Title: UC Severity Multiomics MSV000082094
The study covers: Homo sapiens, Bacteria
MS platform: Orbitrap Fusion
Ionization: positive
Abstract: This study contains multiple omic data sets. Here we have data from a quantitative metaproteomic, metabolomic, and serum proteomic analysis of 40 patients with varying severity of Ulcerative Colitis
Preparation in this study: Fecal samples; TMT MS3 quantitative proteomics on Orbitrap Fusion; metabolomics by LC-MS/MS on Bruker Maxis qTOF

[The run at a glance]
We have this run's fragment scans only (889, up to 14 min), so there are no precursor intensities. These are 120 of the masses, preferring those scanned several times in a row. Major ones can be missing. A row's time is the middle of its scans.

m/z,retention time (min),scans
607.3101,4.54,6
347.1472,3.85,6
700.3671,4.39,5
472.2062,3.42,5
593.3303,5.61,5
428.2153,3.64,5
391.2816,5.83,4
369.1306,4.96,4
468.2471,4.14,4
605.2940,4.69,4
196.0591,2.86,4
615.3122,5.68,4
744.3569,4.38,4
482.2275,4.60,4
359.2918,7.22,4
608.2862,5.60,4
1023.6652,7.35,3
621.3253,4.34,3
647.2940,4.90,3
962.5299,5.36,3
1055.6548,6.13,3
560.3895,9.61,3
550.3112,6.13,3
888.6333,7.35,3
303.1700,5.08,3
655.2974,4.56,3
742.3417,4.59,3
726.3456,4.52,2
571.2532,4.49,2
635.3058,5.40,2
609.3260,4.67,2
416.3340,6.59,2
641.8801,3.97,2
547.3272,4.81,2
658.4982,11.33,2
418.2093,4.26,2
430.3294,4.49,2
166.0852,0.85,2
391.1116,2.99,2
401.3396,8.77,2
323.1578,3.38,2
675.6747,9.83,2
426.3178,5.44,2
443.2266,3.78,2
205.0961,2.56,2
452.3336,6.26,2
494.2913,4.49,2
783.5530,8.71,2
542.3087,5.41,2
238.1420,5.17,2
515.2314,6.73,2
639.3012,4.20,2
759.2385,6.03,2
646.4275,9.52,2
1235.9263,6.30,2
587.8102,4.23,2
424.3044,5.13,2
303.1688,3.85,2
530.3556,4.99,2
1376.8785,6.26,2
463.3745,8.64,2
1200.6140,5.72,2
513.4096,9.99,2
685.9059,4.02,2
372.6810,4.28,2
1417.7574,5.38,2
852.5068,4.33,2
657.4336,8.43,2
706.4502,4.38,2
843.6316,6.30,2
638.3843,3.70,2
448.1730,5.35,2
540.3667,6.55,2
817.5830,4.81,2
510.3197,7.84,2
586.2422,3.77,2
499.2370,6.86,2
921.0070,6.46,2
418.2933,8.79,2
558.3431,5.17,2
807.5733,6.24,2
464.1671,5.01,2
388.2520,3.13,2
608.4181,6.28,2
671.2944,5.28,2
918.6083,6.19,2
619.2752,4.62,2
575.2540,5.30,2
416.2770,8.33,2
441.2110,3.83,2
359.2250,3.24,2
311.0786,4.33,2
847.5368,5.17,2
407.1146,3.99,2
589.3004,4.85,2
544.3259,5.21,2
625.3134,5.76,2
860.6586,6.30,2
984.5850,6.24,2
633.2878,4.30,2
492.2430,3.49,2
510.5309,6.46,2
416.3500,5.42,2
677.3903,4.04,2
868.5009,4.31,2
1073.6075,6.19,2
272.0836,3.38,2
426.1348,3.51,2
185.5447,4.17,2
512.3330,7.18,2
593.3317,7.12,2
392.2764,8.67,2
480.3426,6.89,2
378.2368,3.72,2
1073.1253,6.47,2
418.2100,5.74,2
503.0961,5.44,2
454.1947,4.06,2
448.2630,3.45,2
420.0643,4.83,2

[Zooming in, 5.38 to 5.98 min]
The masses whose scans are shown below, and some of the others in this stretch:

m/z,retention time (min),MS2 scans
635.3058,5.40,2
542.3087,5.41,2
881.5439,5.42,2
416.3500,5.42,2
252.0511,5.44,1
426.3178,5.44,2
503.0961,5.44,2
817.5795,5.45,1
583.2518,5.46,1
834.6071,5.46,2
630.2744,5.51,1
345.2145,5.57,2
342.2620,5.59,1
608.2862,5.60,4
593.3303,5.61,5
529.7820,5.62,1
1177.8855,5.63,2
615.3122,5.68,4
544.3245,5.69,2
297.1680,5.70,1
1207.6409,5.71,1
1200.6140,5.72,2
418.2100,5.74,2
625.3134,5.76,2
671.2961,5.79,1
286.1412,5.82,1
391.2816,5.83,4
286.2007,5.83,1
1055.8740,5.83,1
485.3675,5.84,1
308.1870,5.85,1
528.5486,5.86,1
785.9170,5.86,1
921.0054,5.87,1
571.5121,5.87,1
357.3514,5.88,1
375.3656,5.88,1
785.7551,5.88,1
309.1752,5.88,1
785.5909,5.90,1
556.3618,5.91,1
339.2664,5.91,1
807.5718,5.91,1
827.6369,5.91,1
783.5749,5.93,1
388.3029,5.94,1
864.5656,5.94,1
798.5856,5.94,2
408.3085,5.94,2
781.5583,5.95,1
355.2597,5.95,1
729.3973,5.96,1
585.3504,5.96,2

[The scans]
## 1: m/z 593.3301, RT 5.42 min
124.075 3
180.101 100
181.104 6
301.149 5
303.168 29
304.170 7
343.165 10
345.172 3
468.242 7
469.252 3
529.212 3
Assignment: [M+H]+ of C33H44N4O6; best candidate, uncertain: Urobilinogen, CCC1=C(C)C(Cc2[nH]c(Cc3[nH]c(CC4NC(=O)C(C)=C4CC)c(C)c3CCC(=O)O)c(CCC(=O)O)c2C)NC1=O. Class: Tetrapyrroles and derivatives.
Fragment ions: 343.165 = C19H23N2O4+ | 301.149 = C12H21N4O5+ | 180.101 = C10H14NO2+
Ranked candidates for C33H44N4O6 [M+H]+: Urobilinogen, CCC1=C(C)C(Cc2[nH]c(Cc3[nH]c(CC4NC(=O)C(C)=C4CC)c(C)c3CCC(=O)O)c(CCC(=O)O)c2C)NC1=O, p=64% | CCC1=C(C)C(Cc2[nH]c(Cc3[nH]c(CC4NC(=O)C(CC)=C4C)c(C)c3CCC(=O)O)c(CCC(=O)O)c2C)NC1=O, p=6% | not listed, p=30%

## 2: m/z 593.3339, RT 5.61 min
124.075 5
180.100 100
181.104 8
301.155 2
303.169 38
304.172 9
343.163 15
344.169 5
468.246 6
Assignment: [M+H]+ of C33H44N4O6; best candidate, uncertain: Urobilinogen, CCC1=C(C)C(Cc2[nH]c(Cc3[nH]c(CC4NC(=O)C(C)=C4CC)c(C)c3CCC(=O)O)c(CCC(=O)O)c2C)NC1=O. Class: Tetrapyrroles and derivatives.
Fragment ions: 468.246 = C26H34N3O5+ | 303.169 = C17H23N2O3+ | 180.100 = C10H14NO2+ | 124.075 = C7H10NO+
Ranked candidates for C33H44N4O6 [M+H]+: Urobilinogen, CCC1=C(C)C(Cc2[nH]c(Cc3[nH]c(CC4NC(=O)C(C)=C4CC)c(C)c3CCC(=O)O)c(CCC(=O)O)c2C)NC1=O, p=65% | CCC1=C(C)C(Cc2[nH]c(Cc3[nH]c(CC4NC(=O)C(CC)=C4C)c(C)c3CCC(=O)O)c(CCC(=O)O)c2C)NC1=O, p=6% | not listed, p=29%

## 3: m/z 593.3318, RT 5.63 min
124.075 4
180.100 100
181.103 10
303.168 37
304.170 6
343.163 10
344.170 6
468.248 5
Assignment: [M+H]+ of C33H44N4O6; best candidate, uncertain: Urobilinogen, CCC1=C(C)C(Cc2[nH]c(Cc3[nH]c(CC4NC(=O)C(C)=C4CC)c(C)c3CCC(=O)O)c(CCC(=O)O)c2C)NC1=O.
Fragment ions: 180.100 = C10H14NO2+
Ranked candidates for C33H44N4O6 [M+H]+: Urobilinogen, CCC1=C(C)C(Cc2[nH]c(Cc3[nH]c(CC4NC(=O)C(C)=C4CC)c(C)c3CCC(=O)O)c(CCC(=O)O)c2C)NC1=O, p=65% | CCC1=C(C)C(Cc2[nH]c(Cc3[nH]c(CC4NC(=O)C(CC)=C4C)c(C)c3CCC(=O)O)c(CCC(=O)O)c2C)NC1=O, p=6% | not listed, p=29%

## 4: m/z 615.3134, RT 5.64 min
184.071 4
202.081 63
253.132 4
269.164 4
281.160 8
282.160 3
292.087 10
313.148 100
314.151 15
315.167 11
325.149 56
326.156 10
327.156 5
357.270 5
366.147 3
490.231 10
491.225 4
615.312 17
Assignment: This mass peaks at the same time as that of scan 1, and together they fit one molecule, C33H44N4O6, as [M+H]+ there and [M+Na]+ here. [M+Na]+ of C33H44N4O6; best candidate, uncertain: Urobilinogen, CCC1=C(C)C(Cc2[nH]c(Cc3[nH]c(CC4NC(=O)C(C)=C4CC)c(C)c3CCC(=O)O)c(CCC(=O)O)c2C)NC1=O. Class: Tetrapyrroles and derivatives.
Ranked candidates for C33H44N4O6 [M+Na]+: Urobilinogen, CCC1=C(C)C(Cc2[nH]c(Cc3[nH]c(CC4NC(=O)C(C)=C4CC)c(C)c3CCC(=O)O)c(CCC(=O)O)c2C)NC1=O, p=70% | CCC1=C(C)C(Cc2[nH]c(Cc3[nH]c(CC4NC(=O)C(CC)=C4C)c(C)c3CCC(=O)O)c(CCC(=O)O)c2C)NC1=O, p=8% | not listed, p=22%

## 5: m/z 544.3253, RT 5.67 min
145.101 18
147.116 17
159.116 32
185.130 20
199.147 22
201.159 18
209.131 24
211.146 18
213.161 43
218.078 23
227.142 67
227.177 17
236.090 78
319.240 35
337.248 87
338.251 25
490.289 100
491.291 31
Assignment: Likely formula C31H45NO7 ([M+H]+, ion C31H46NO7+).
Fragment ions: 319.240 = C24H31+ | 236.090 = C12H14NO4+ | 227.177 = C17H23+ | 227.142 = C16H19O+ | 211.146 = C16H19+ | 209.131 = C16H17+ | 199.147 = C15H19+ | 185.130 = C14H17+ | 159.116 = C12H15+ | 147.116 = C11H15+ | 145.101 = C11H13+
Ranked candidates for C31H45NO7 [M+H]+: CC(CCC(=O)Nc1ccc(O)c(C(=O)O)c1)C1CCC2C3C(O)CC4CC(O)CCC4(C)C3CC(O)C12C (in silico), p=19% | not listed, p=81%

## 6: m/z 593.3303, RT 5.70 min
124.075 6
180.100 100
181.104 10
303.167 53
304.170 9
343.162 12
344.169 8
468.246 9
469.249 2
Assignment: [M+H]+ of C33H44N4O6; best candidate, uncertain: Urobilinogen, CCC1=C(C)C(Cc2[nH]c(Cc3[nH]c(CC4NC(=O)C(C)=C4CC)c(C)c3CCC(=O)O)c(CCC(=O)O)c2C)NC1=O. Class: Tetrapyrroles and derivatives.
Fragment ions: 468.246 = C26H34N3O5+ | 124.075 = C7H10NO+
Ranked candidates for C33H44N4O6 [M+H]+: Urobilinogen, CCC1=C(C)C(Cc2[nH]c(Cc3[nH]c(CC4NC(=O)C(C)=C4CC)c(C)c3CCC(=O)O)c(CCC(=O)O)c2C)NC1=O, p=69% | CCC1=C(C)C(Cc2[nH]c(Cc3[nH]c(CC4NC(=O)C(CC)=C4C)c(C)c3CCC(=O)O)c(CCC(=O)O)c2C)NC1=O, p=6% | not listed, p=25%

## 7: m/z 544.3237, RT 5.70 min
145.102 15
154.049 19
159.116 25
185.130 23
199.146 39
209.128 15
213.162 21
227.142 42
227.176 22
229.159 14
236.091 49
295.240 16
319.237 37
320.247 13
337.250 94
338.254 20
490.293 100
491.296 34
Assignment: Likely formula C31H45NO7 ([M+H]+, ion C31H46NO7+).
Fragment ions: 490.293 = C31H40NO4+ (3 H2O lost) | 337.250 = C24H33O+ | 295.240 = C22H31+ | 236.091 = C12H14NO4+ | 229.159 = C16H21O+ | 227.142 = C16H19O+ | 213.162 = C16H21+ | 199.146 = C15H19+ | 159.116 = C12H15+ | 154.049 = C7H8NO3+ | 145.102 = C11H13+
Ranked candidates for C31H45NO7 [M+H]+: CC(CCC(=O)Nc1ccc(O)c(C(=O)O)c1)C1CCC2C3C(O)CC4CC(O)CCC4(C)C3CC(O)C12C (in silico), p=19% | not listed, p=81%

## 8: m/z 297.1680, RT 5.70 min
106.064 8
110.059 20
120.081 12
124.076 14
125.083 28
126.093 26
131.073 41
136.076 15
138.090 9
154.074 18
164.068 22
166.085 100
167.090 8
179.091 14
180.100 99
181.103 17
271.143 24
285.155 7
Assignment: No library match. Formula: undetermined. Small ions: 126.093 C7H12NO+, 120.081 C8H10N+.

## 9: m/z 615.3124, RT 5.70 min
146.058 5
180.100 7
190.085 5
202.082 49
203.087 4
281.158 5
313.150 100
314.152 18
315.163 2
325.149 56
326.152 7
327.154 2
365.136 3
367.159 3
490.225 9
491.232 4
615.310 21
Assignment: This mass peaks at the same time as that of scan 1, and the two masses fit one molecule, C33H44N4O6, as [M+H]+ there and [M+Na]+ here. Likely Urobilinogen, CCC1=C(C)C(Cc2[nH]c(Cc3[nH]c(CC4NC(=O)C(C)=C4CC)c(C)c3CCC(=O)O)c(CCC(=O)O)c2C)NC1=O (C33H44N4O6, [M+Na]+). Class: Tetrapyrroles and derivatives.
Fragment ions: 615.310 = C33H44N4NaO6+ precursor | 190.085 = C11H12NO2+ | 180.100 = C8H15NNaO2+ | 146.058 = C7H9NNaO+
Ranked candidates for C33H44N4O6 [M+Na]+: Urobilinogen, CCC1=C(C)C(Cc2[nH]c(Cc3[nH]c(CC4NC(=O)C(C)=C4CC)c(C)c3CCC(=O)O)c(CCC(=O)O)c2C)NC1=O, p=72% | CCC1=C(C)C(Cc2[nH]c(Cc3[nH]c(CC4NC(=O)C(CC)=C4C)c(C)c3CCC(=O)O)c(CCC(=O)O)c2C)NC1=O, p=8% | not listed, p=20%

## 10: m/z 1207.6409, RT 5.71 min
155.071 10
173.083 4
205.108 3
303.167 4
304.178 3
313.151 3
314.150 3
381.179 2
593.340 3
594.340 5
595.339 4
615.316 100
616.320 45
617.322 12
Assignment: Appears at about the same time as scan 9, and the two masses fit one molecule, C33H44N4O6, as [M+Na]+ there and [2M+Na]+ here. That would make the ion C66H88N8NaO12+.

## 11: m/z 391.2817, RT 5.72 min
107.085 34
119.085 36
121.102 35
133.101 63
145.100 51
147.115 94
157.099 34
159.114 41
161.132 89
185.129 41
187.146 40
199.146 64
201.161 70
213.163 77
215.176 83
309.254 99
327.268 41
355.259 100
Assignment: [M+H]+, C24H38O4, C1(C(C)CCC(=O)O)CCC2C3CCC4CC(O)CCC4(C)C3CC(=O)C12C, 12-Ketolithocholic acid [level 2]. Belongs to Lipids and lipid-like molecules / Steroids and steroid derivatives.
Fragment ions: 355.259 = C24H35O2+ (2 H2O lost) | 327.268 = C23H35O+ (CH2O2 + H2O lost) | 309.254 = C23H33+ | 213.163 = C16H21+ | 199.146 = C15H19+ | 187.146 = C14H19+ | 161.132 = C12H17+ | 157.099 = C12H13+ | 147.115 = C11H15+ | 145.100 = C11H13+ | 133.101 = C10H13+ | 121.102 = C9H13+ | 119.085 = C9H11+ | 107.085 = C8H11+

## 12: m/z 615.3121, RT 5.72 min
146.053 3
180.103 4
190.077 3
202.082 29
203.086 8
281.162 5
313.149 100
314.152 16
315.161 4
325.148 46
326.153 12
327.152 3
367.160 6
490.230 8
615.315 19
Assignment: This mass peaks at the same time as that of scan 1, and together they fit one molecule, C33H44N4O6, as [M+H]+ there and [M+Na]+ here. Likely Urobilinogen, CCC1=C(C)C(Cc2[nH]c(Cc3[nH]c(CC4NC(=O)C(C)=C4CC)c(C)c3CCC(=O)O)c(CCC(=O)O)c2C)NC1=O (C33H44N4O6, [M+Na]+).
Fragment ions: 615.315 = C33H44N4NaO6+ precursor | 180.103 = C10H14NO2+
Ranked candidates for C33H44N4O6 [M+Na]+: Urobilinogen, CCC1=C(C)C(Cc2[nH]c(Cc3[nH]c(CC4NC(=O)C(C)=C4CC)c(C)c3CCC(=O)O)c(CCC(=O)O)c2C)NC1=O, p=70% | CCC1=C(C)C(Cc2[nH]c(Cc3[nH]c(CC4NC(=O)C(CC)=C4C)c(C)c3CCC(=O)O)c(CCC(=O)O)c2C)NC1=O, p=8% | not listed, p=22%

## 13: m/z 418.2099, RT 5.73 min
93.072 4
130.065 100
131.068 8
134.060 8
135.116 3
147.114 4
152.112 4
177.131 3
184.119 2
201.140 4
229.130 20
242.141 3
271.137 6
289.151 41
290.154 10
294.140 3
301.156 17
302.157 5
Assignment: Likely formula C25H27N3O3 ([M+H]+, ion C25H28N3O3+).
Fragment ions: 289.151 = C16H21N2O3+ | 147.114 = C6H15N2O2+ | 134.060 = C8H8NO+ | 130.065 = C9H8N+

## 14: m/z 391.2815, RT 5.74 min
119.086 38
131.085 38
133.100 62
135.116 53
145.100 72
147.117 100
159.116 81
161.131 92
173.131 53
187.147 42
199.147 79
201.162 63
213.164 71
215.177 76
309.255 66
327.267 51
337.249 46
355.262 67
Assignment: Likely formula C24H38O4 ([M+H]+, ion C24H39O4+).
Fragment ions: 355.262 = C24H35O2+ (2 H2O lost) | 337.249 = C24H33O+ (3 H2O lost) | 327.267 = C23H35O+ (CH2O2 + H2O lost) | 309.255 = C23H33+ | 215.177 = C16H23+ | 213.164 = C16H21+ | 201.162 = C15H21+ | 199.147 = C15H19+ | 187.147 = C14H19+ | 173.131 = C13H17+ | 161.131 = C12H17+ | 159.116 = C12H15+ | 147.117 = C11H15+ | 145.100 = C11H13+ | 135.116 = C10H15+ | 133.100 = C10H13+ | 131.085 = C10H11+ | 119.086 = C9H11+
Ranked candidates: CC(CCC(=O)O)C1CCC2C3CC(=O)C4CC(O)CCC4(C)C3CCC12C as [M+H]+, p=16% | 3beta,7beta-Dihydroxychol-5-en-24-oic Acid, CC(CCC(=O)O)C1CCC2C3C(O)C=C4CC(O)CCC4(C)C3CCC12C as [M+H]+, p=6% | Muricholic acid, CC(CCC(=O)O)C1CCC2C3C(O)C(O)C4CC(O)CCC4(C)C3CCC12C as [M+H-H2O]+, p=4% | 12alpha-hydroxy-3-oxo-5beta-cholan-24-oate, CC(CCC(=O)O)C1CCC2C3CCC4CC(=O)CCC4(C)C3CC(O)C12C as [M+H]+, p=4% | not listed, p=70%

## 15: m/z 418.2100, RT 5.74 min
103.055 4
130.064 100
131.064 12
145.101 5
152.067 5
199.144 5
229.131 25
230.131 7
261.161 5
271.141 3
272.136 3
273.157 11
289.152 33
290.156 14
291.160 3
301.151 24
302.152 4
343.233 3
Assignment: Likely formula C25H27N3O3 ([M+H]+, ion C25H28N3O3+).
Fragment ions: 289.152 = C16H21N2O3+ | 273.157 = C16H21N2O2+ | 229.131 = C14H17N2O+ | 199.144 = C10H19N2O2+ | 145.101 = C11H13+ | 130.064 = C9H8N+ | 103.055 = C8H7+

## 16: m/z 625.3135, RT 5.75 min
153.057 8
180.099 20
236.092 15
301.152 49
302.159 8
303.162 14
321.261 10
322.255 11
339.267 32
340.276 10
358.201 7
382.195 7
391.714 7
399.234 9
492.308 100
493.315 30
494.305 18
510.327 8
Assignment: Tentative composition C31H49N2O9S+. Another ion of the same compound would help confirm this.
Fragment ions: 303.162 = C15H27O4S+ | 301.152 = C17H21N2O3+ | 236.092 = C12H14NO4+ | 153.057 = C5H13O3S+

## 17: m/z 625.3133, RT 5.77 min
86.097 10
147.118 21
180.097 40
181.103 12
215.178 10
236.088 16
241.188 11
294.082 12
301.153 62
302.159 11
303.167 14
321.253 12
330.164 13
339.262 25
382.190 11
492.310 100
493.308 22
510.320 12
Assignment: Tentative composition C31H49N2O9S+. Another ion of the same compound would help confirm this.
Fragment ions: 510.320 = C28H48NO5S+ | 492.310 = C28H46NO4S+ | 382.190 = C16H32NO7S+ | 339.262 = C19H35N2O3+ | 321.253 = C19H33N2O2+ | 301.153 = C17H21N2O3+ | 294.082 = C10H16NO9+ | 241.188 = C13H25N2O2+ | 215.178 = C16H23+ | 86.097 = C5H12N+

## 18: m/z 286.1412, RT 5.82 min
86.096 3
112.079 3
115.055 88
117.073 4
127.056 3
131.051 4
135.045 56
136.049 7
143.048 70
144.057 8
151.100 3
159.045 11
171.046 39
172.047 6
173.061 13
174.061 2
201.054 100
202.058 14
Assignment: Neutral formula C17H19NO3 ([M+H]+); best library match Piperine, SMILES O=C(C=CC=Cc1ccc2c(c1)OCO2)N1CCCCC1. Class: Alkaloids and derivatives.
Fragment ions: 201.054 = C12H9O3+ (piece *C(=O)C=CC=Cc1ccc2c(c1)OCO2) | 143.048 = C10H7O+ | 135.045 = C8H7O2+ | 115.055 = C9H7+ | 86.096 = C5H12N+ (piece *N1CCCCC1)

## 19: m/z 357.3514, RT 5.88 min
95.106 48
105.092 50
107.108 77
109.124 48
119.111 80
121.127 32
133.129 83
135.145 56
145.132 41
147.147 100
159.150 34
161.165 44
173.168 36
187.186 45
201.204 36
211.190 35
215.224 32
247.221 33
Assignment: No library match. Formula: undetermined. Small ions: 159.150 C8H19N2O+, 105.092 C5H13O2+.

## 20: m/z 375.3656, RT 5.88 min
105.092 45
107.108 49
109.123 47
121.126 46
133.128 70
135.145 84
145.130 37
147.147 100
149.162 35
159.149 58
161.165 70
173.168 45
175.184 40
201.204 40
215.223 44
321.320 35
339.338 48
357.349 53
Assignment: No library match. Formula: undetermined. Small ions: 161.165 C8H21N2O+, 105.092 C5H13O2+.

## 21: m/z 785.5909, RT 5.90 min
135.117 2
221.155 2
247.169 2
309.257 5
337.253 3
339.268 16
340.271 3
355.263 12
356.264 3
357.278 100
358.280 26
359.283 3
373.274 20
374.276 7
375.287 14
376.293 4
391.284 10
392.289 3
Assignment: The ion is C48H81O8+.
Fragment ions: 391.284 = C24H39O4+ | 375.287 = C24H39O3+ | 373.274 = C24H37O3+ | 357.278 = C24H37O2+ | 355.263 = C24H35O2+ | 339.268 = C24H35O+ | 309.257 = C23H33+

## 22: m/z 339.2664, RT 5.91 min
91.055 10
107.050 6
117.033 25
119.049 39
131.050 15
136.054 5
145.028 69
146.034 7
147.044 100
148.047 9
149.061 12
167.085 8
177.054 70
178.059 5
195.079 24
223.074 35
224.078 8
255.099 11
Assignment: Tentative composition C24H35O+. May be an in-source fragment. Some main peaks are unassigned, so the spectrum may be mixed.

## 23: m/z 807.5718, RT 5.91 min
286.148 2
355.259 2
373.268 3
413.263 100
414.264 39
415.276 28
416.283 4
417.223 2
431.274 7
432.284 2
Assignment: The ion is C48H80NaO8+.
Fragment ions: 413.263 = C24H38NaO4+
Ranked candidates for C24H40O4 [2M+Na]+: ChenoDeoxyCholic acid, CC(CCC(=O)O)C1CCC2C3C(O)CC4CC(O)CCC4(C)C3CCC12C, p=12% | Hyodeoxycholic acid, CC(CCC(=O)O)C1CCC2C3CC(O)C4CC(O)CCC4(C)C3CCC12C, p=9% | CC(CCC(=O)O)C1CCC2C3CCC4CC(O)CCC4(C)C3C(O)CC12C, p=7% | Isodeoxycholic acid, CC(CCC(=O)O)C1CCC2C3C(O)CC4CCCCC4(C)C3CC(O)C12C, p=3% | not listed, p=69%

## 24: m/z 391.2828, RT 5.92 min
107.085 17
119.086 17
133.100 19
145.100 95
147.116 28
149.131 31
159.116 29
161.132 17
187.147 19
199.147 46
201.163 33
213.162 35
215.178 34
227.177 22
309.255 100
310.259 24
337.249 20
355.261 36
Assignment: [M+H]+, C24H38O4, CC(CCC(=O)O)C1CCC2C3CCC4CC(O)CCC4(C)C3CC(=O)C12C, 12-Ketolithocholic acid [level 2] Isomers are not excluded.
Fragment ions: 355.261 = C24H35O2+ (2 H2O lost) | 337.249 = C24H33O+ (3 H2O lost) | 309.255 = C23H33+ | 227.177 = C17H23+ | 215.178 = C16H23+ | 213.162 = C16H21+ | 201.163 = C15H21+ | 199.147 = C15H19+ | 187.147 = C14H19+ | 161.132 = C12H17+ | 159.116 = C12H15+ | 149.131 = C11H17+ | 147.116 = C11H15+ | 145.100 = C11H13+ | 133.100 = C10H13+ | 119.086 = C9H11+ | 107.085 = C8H11+

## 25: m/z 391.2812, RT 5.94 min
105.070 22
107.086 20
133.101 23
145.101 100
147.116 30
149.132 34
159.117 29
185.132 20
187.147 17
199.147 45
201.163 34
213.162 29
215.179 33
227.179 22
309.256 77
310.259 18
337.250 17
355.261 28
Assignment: C24H38O4, seen as [M+H]+. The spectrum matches 12-Ketolithocholic acid, CC(CCC(=O)O)C1CCC2C3CCC4CC(O)CCC4(C)C3CC(=O)C12C (MSI level 2).
Fragment ions: 355.261 = C24H35O2+ (2 H2O lost) | 337.250 = C24H33O+ (3 H2O lost) | 309.256 = C23H33+ | 227.179 = C17H23+ | 215.179 = C16H23+ | 213.162 = C16H21+ | 201.163 = C15H21+ | 199.147 = C15H19+ | 187.147 = C14H19+ | 185.132 = C14H17+ | 159.117 = C12H15+ | 149.132 = C11H17+ | 147.116 = C11H15+ | 145.101 = C11H13+ | 133.101 = C10H13+ | 107.086 = C8H11+ | 105.070 = C8H9+

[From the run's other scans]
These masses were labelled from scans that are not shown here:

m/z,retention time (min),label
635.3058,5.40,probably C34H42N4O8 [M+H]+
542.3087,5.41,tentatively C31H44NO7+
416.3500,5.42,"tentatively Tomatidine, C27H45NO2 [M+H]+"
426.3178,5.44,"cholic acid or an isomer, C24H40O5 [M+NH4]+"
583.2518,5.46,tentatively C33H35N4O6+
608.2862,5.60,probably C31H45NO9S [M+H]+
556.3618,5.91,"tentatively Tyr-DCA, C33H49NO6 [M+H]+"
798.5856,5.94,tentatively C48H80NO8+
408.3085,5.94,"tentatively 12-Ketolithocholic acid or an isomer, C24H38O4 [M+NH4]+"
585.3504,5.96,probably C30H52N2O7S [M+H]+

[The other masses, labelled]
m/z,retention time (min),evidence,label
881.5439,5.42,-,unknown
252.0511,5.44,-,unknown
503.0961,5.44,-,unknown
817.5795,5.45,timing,probably [2M+H]+ of the molecule that gives 426.3178 (cholic acid or an isomer)
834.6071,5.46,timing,probably [2M+NH4]+ of the molecule that gives 426.3178 (cholic acid or an isomer)
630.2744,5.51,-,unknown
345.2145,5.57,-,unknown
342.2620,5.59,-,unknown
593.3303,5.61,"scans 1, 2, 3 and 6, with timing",probably [M+H]+ of the molecule that gives 615.3122 (likely Urobilinogen)
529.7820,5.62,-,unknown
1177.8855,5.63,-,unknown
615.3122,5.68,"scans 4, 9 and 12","likely Urobilinogen, C33H44N4O6 [M+Na]+"
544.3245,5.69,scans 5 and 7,probably C31H45NO7 [M+H]+
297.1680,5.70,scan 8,unknown
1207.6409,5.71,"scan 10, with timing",probably [2M+Na]+ of the molecule that gives 615.3122 (likely Urobilinogen)
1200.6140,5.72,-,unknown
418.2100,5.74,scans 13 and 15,probably C25H27N3O3 [M+H]+
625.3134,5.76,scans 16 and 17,tentatively C31H49N2O9S+
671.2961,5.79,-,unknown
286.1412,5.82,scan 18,"putatively Piperine, C17H19NO3 [M+H]+"
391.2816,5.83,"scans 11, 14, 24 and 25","putatively 12-Ketolithocholic acid, C24H38O4 [M+H]+"
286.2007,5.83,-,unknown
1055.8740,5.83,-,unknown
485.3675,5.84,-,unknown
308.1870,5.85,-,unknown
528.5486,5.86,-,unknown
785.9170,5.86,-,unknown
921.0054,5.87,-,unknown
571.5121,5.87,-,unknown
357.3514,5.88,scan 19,unknown
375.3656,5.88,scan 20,unknown
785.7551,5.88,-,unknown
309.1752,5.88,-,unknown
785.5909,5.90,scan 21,C48H81O8+
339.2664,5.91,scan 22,tentatively C24H35O+ (the spectrum may be mixed)
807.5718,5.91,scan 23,C48H80NaO8+
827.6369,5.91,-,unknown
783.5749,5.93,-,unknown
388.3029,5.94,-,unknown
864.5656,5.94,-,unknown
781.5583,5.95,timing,probably [2M+H]+ of the molecule that gives 408.3085 (tentatively 12-Ketolithocholic acid or an isomer)
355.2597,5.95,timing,probably [M+H-2H2O]+ of the molecule that gives 408.3085 (tentatively 12-Ketolithocholic acid or an isomer)
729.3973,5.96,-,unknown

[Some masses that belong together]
- At 5.44 min, 3 masses probably come from one molecule, cholic acid or an isomer (C24H40O5): 426.3178 [M+NH4]+, 817.5795 [2M+H]+ and 834.6071 [2M+NH4]+.
- At 5.68 min, 3 masses probably come from one molecule, likely Urobilinogen (C33H44N4O6): 615.3122 [M+Na]+, 593.3303 [M+H]+ and 1207.6409 [2M+Na]+.
- At 5.94 min, 3 masses probably come from one molecule, tentatively 12-Ketolithocholic acid or an isomer (C24H38O4): 408.3085 [M+NH4]+, 355.2597 [M+H-2H2O]+ and 781.5583 [2M+H]+.